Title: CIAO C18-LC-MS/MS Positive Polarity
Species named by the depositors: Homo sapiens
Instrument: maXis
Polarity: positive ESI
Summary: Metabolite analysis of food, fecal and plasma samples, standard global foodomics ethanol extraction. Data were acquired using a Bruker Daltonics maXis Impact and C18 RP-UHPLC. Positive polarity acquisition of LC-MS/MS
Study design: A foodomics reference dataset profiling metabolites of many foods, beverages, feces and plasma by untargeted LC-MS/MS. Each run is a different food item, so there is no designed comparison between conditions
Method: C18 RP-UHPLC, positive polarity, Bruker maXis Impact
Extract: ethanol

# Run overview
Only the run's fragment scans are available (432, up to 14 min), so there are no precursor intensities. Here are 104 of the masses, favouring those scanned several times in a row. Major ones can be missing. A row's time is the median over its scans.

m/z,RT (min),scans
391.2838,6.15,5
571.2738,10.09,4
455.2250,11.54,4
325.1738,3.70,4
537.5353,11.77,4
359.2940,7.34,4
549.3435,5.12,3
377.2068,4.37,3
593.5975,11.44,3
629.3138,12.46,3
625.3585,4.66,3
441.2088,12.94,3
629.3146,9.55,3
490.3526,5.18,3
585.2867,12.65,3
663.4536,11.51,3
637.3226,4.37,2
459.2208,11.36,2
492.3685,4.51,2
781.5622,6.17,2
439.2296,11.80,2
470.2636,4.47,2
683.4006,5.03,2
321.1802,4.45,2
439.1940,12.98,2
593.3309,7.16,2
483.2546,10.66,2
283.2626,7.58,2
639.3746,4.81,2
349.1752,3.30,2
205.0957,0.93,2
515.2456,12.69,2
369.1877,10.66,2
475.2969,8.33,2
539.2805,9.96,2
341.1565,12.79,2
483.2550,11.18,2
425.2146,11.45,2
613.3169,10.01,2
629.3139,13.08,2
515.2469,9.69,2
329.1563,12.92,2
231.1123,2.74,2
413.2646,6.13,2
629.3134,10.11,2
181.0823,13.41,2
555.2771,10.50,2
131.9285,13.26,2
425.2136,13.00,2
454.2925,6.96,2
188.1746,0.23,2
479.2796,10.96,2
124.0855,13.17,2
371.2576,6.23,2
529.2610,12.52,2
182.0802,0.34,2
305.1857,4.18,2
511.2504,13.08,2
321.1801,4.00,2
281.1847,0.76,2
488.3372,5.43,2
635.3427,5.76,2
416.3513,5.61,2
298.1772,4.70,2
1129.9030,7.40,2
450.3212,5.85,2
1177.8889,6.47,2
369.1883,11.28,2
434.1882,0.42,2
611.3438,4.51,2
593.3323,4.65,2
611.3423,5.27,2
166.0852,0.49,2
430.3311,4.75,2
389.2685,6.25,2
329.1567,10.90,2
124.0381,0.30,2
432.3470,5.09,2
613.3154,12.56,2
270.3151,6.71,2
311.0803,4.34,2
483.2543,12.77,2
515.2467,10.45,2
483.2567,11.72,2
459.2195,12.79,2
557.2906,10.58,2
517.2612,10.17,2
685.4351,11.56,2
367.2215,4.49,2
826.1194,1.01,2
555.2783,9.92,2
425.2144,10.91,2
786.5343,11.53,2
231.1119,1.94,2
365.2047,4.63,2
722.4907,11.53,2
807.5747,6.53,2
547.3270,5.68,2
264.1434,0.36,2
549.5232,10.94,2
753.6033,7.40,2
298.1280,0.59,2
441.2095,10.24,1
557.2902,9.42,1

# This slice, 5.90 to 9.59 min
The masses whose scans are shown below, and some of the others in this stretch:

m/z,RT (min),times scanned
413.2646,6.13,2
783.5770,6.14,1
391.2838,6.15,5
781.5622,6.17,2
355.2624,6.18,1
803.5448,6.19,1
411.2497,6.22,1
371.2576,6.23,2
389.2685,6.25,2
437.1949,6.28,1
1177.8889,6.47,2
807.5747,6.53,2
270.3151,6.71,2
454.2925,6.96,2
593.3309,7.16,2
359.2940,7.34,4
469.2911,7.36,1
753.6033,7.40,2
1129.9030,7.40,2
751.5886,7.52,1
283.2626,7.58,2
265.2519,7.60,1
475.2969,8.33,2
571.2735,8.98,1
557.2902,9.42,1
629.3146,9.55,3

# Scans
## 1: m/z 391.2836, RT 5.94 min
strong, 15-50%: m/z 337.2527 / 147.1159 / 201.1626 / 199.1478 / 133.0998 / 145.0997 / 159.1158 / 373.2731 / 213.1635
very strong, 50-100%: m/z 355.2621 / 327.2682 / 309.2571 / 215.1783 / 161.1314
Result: Ion formula C24H39O4+; adduct and structure open. Estimated probability 1.00.
Peak formulas, by exact mass:
- 133.0998 = C10H13+
- 145.0997 = C11H13+
- 147.1159 = C11H15+
- 159.1158 = C12H15+
- 161.1314 = C12H17+
- 201.1626 = C15H21+
- 215.1783 = C16H23+

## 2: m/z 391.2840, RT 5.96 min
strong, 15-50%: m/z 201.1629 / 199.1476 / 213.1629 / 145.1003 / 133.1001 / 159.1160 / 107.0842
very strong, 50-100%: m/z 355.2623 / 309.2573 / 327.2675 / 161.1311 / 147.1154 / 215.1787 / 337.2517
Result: Ion formula C24H39O4+; adduct and structure open. Estimated probability 1.00.
Peak formulas, by exact mass:
- 107.0842 = C8H11+
- 133.1001 = C10H13+
- 145.1003 = C11H13+
- 147.1154 = C11H15+
- 159.1160 = C12H15+
- 161.1311 = C12H17+
- 201.1629 = C15H21+
- 213.1629 = C16H21+

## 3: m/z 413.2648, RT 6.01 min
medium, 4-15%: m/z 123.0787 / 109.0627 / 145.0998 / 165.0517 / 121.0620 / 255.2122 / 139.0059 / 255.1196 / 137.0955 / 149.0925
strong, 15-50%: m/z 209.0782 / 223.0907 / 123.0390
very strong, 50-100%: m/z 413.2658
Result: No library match. Formula: undetermined. By mass alone: 145.0998 C11H13+, 137.0955 C9H13O+.

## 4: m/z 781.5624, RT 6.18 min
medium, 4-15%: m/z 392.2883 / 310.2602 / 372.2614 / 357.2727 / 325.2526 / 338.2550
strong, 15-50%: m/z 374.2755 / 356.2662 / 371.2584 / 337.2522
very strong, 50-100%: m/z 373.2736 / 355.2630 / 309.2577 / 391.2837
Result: Ion formula probably C48H77O8+. A better scan would help confirm this.

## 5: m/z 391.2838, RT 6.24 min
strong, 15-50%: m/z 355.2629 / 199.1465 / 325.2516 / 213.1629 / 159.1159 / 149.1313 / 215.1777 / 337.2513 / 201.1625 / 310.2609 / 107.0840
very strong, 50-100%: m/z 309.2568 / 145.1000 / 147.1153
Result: Tentatively 12-Ketolithocholic acid, CC(CCC(=O)O)C1CCC2C3CCC4CC(O)CCC4(C)C3CC(=O)C12C (C24H38O4, [M+H]+). Estimated probability 0.55.
Possible structures for C24H38O4 [M+H]+ (probability):
- 12-Ketolithocholic acid, CC(CCC(=O)O)C1CCC2C3CCC4CC(O)CCC4(C)C3CC(=O)C12C 0.55
- CC(CC(O)C(=O)O)C1CCC2C3CCC4CCCCC4(C)C3CC(=O)C12C 0.05
- 7beta-Hydroxy-12-oxo-5beta-cholan-24-oic Acid, CC(CCC(=O)O)C1CCC2C3C(O)CC4CCCCC4(C)C3CC(=O)C12C 0.04
- none of these 0.36
Peak formulas, by exact mass:
- 107.0840 = C8H11+
- 145.1000 = C11H13+
- 147.1153 = C11H15+
- 149.1313 = C11H17+
- 159.1159 = C12H15+
- 199.1465 = C15H19+
- 201.1625 = C15H21+
- 213.1629 = C16H21+
- 215.1777 = C16H23+

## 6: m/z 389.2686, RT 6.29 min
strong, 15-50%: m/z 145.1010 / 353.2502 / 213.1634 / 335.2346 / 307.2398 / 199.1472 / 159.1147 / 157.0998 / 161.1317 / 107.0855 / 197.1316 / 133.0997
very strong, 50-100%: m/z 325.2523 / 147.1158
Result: Ion formula C24H37O4+; adduct and structure open. Estimated probability 1.00. Likely class: Steroids and steroid derivatives.
Peak formulas, by exact mass:
- 107.0855 = C8H11+
- 133.0997 = C10H13+
- 147.1158 = C11H15+
- 157.0998 = C12H13+
- 159.1147 = C12H15+
- 161.1317 = C12H17+
- 197.1316 = C15H17+
- 199.1472 = C15H19+
- 307.2398 = C23H31+
- 335.2346 = C24H31O+

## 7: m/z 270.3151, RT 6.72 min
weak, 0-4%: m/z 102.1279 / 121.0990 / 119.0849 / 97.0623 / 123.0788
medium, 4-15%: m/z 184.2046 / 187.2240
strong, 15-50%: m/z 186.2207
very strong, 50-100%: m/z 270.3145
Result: Ion formula C18H40N+; adduct and structure open. A better scan would help confirm this. Estimated probability 0.97.
Peak formulas, by exact mass:
- 184.2046 = C12H26N+
- 186.2207 = C12H28N+
- 270.3145 = C18H40N+ precursor

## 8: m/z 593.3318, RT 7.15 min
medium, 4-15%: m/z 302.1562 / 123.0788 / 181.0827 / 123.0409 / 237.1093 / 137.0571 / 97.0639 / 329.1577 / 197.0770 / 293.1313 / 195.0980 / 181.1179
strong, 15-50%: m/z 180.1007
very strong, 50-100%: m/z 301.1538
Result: C33H45N4O6+; most likely C33H44N4O6 as [M+H]+. No structure assigned. Estimated probability 0.82.
Possible structures for C33H44N4O6 [M+H]+ (probability):
- Urobilinogen, CCC1=C(C)C(Cc2[nH]c(Cc3[nH]c(CC4NC(=O)C(C)=C4CC)c(C)c3CCC(=O)O)c(CCC(=O)O)c2C)NC1=O 0.28
- CCC1=C(C)C(Cc2[nH]c(Cc3[nH]c(CC4NC(=O)C(C)C4CC)c(C)c3CCC(=O)O)c(CCC(=O)O)c2C)=NC1=O 0.04
- CCC1=C(C)C(Cc2[nH]c(Cc3[nH]c(C=C4NC(=O)C(C)C4CC)c(C)c3CCC(O)O)c(CCC(=O)O)c2C)=NC1=O 0.04
- CCC1=C(C)C(Cc2[nH]c(Cc3[nH]c(C=C4NC(O)C(C)C4CC)c(C)c3CCC(=O)O)c(CCC(=O)O)c2C)=NC1=O 0.03
- C=CC1=C(C)C(Cc2[nH]c(CC3=C(CCC(=O)O)C(C)C(=CC4NC(=O)C(C)C4CC)N3)c(CCC(=O)O)c2C)NC1=O 0.03
- none of these 0.58
Peak formulas, by exact mass:
- 97.0639 = C6H9O+
- 180.1007 = C10H14NO2+
- 301.1538 = C20H19N3+•
- 329.1577 = C17H21N4O3+

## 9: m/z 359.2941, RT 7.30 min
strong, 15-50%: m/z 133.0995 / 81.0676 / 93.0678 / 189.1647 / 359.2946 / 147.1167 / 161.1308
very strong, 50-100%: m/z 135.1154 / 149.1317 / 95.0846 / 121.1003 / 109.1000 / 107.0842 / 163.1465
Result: Tentatively Lithocholic acid, CC(CCC(=O)O)C1CCC2C3CCC4CC(O)CCC4(C)C3CCC12C (C24H40O3, [M+H-H2O]+). Estimated probability 0.60. Likely class: Steroids and steroid derivatives.
Possible structures for C24H40O3 [M+H-H2O]+ (probability):
- Lithocholic acid, CC(CCC(=O)O)C1CCC2C3CCC4CC(O)CCC4(C)C3CCC12C 0.60
- CC(CCC(=O)O)C1CCC2C3CCC4CCCC(O)C4(C)C3CCC12C 0.04
- 7alpha-Hydroxy-5beta-cholan-24-oic Acid, CC(CCC(=O)O)C1CCC2C3C(O)CC4CCCCC4(C)C3CCC12C 0.03
- none of these 0.33
Peak formulas, by exact mass:
- 95.0846 = C7H11+
- 107.0842 = C8H11+
- 109.1000 = C8H13+
- 133.0995 = C10H13+
- 135.1154 = C10H15+
- 149.1317 = C11H17+
- 161.1308 = C12H17+
- 163.1465 = C12H19+
- 359.2946 = C24H39O2+ precursor

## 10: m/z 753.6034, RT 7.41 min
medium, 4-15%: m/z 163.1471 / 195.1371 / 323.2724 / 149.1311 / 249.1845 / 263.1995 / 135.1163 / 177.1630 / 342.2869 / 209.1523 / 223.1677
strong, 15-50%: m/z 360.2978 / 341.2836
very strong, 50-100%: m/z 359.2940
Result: Appears at about the same time as scan 9, and together they fit one molecule, C24H40O3, as [M+H-H2O]+ there and [2M+H]+ here. So this ion is probably C48H81O6+.

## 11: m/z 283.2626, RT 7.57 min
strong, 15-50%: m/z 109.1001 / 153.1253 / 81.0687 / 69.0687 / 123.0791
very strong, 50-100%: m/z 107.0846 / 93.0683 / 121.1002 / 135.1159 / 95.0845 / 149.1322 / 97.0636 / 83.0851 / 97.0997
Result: C18H35O2+; most likely C18H34O2 as [M+H]+. No structure assigned. Estimated probability 0.85.
Peak formulas, by exact mass:
- 69.0687 = C5H9+
- 81.0687 = C6H9+
- 83.0851 = C6H11+
- 93.0683 = C7H9+
- 95.0845 = C7H11+
- 97.0636 = C6H9O+
- 97.0997 = C7H13+
- 107.0846 = C8H11+
- 109.1001 = C8H13+
- 135.1159 = C10H15+
- 149.1322 = C11H17+
- 153.1253 = C10H17O+

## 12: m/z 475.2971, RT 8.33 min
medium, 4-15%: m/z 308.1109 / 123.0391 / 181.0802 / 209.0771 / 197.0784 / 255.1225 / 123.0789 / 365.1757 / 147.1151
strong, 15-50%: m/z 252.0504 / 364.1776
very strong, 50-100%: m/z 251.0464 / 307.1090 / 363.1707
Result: Ion formula probably C28H44O4P+. A better scan would help confirm this.

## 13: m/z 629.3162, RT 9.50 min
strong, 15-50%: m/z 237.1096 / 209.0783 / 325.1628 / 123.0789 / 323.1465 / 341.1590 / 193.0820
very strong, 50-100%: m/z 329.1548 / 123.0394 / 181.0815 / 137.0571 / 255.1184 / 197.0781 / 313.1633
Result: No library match. Formula: undetermined.

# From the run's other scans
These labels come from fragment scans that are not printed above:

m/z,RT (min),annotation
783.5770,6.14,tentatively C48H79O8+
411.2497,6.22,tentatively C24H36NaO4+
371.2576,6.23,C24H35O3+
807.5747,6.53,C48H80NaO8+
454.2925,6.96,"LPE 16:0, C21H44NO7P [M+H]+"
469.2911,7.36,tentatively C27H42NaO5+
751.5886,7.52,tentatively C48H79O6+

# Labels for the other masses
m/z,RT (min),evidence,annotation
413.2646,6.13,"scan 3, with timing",probably [M+Na]+ of the molecule that gives 391.2838 (tentatively 12-Ketolithocholic acid)
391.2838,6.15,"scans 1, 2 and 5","tentatively 12-Ketolithocholic acid, C24H38O4 [M+H]+"
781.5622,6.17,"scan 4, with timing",probably [2M+H]+ of the molecule that gives 391.2838 (tentatively 12-Ketolithocholic acid)
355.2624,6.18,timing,probably [M+H-2H2O]+ of the molecule that gives 391.2838 (tentatively 12-Ketolithocholic acid)
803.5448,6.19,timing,probably [2M+Na]+ of the molecule that gives 391.2838 (tentatively 12-Ketolithocholic acid)
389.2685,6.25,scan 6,C24H37O4+
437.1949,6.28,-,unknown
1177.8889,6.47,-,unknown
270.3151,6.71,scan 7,probably C18H40N+
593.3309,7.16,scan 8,probably C33H44N4O6 [M+H]+
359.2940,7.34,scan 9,"tentatively Lithocholic acid, C24H40O3 [M+H-H2O]+"
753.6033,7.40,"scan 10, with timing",probably [2M+H]+ of the molecule that gives 359.2940 (tentatively Lithocholic acid)
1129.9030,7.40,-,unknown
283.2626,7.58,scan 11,probably C18H34O2 [M+H]+
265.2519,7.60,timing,probably [M+H-H2O]+ of the molecule that gives 283.2626 (C18H34O2)
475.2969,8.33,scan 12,tentatively C28H44O4P+
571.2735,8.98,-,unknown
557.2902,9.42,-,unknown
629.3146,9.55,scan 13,unknown

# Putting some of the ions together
- At 6.15 min, 5 masses probably come from one molecule, tentatively 12-Ketolithocholic acid (C24H38O4): 391.2838 [M+H]+, 413.2646 [M+Na]+, 355.2624 [M+H-2H2O]+, 781.5622 [2M+H]+ and 803.5448 [2M+Na]+.
- At 7.34 min, 2 masses probably come from one molecule, tentatively Lithocholic acid (C24H40O3): 359.2940 [M+H-H2O]+ and 753.6033 [2M+H]+.
- At 7.58 min, 2 masses probably come from one molecule, C18H34O2: 283.2626 [M+H]+ and 265.2519 [M+H-H2O]+.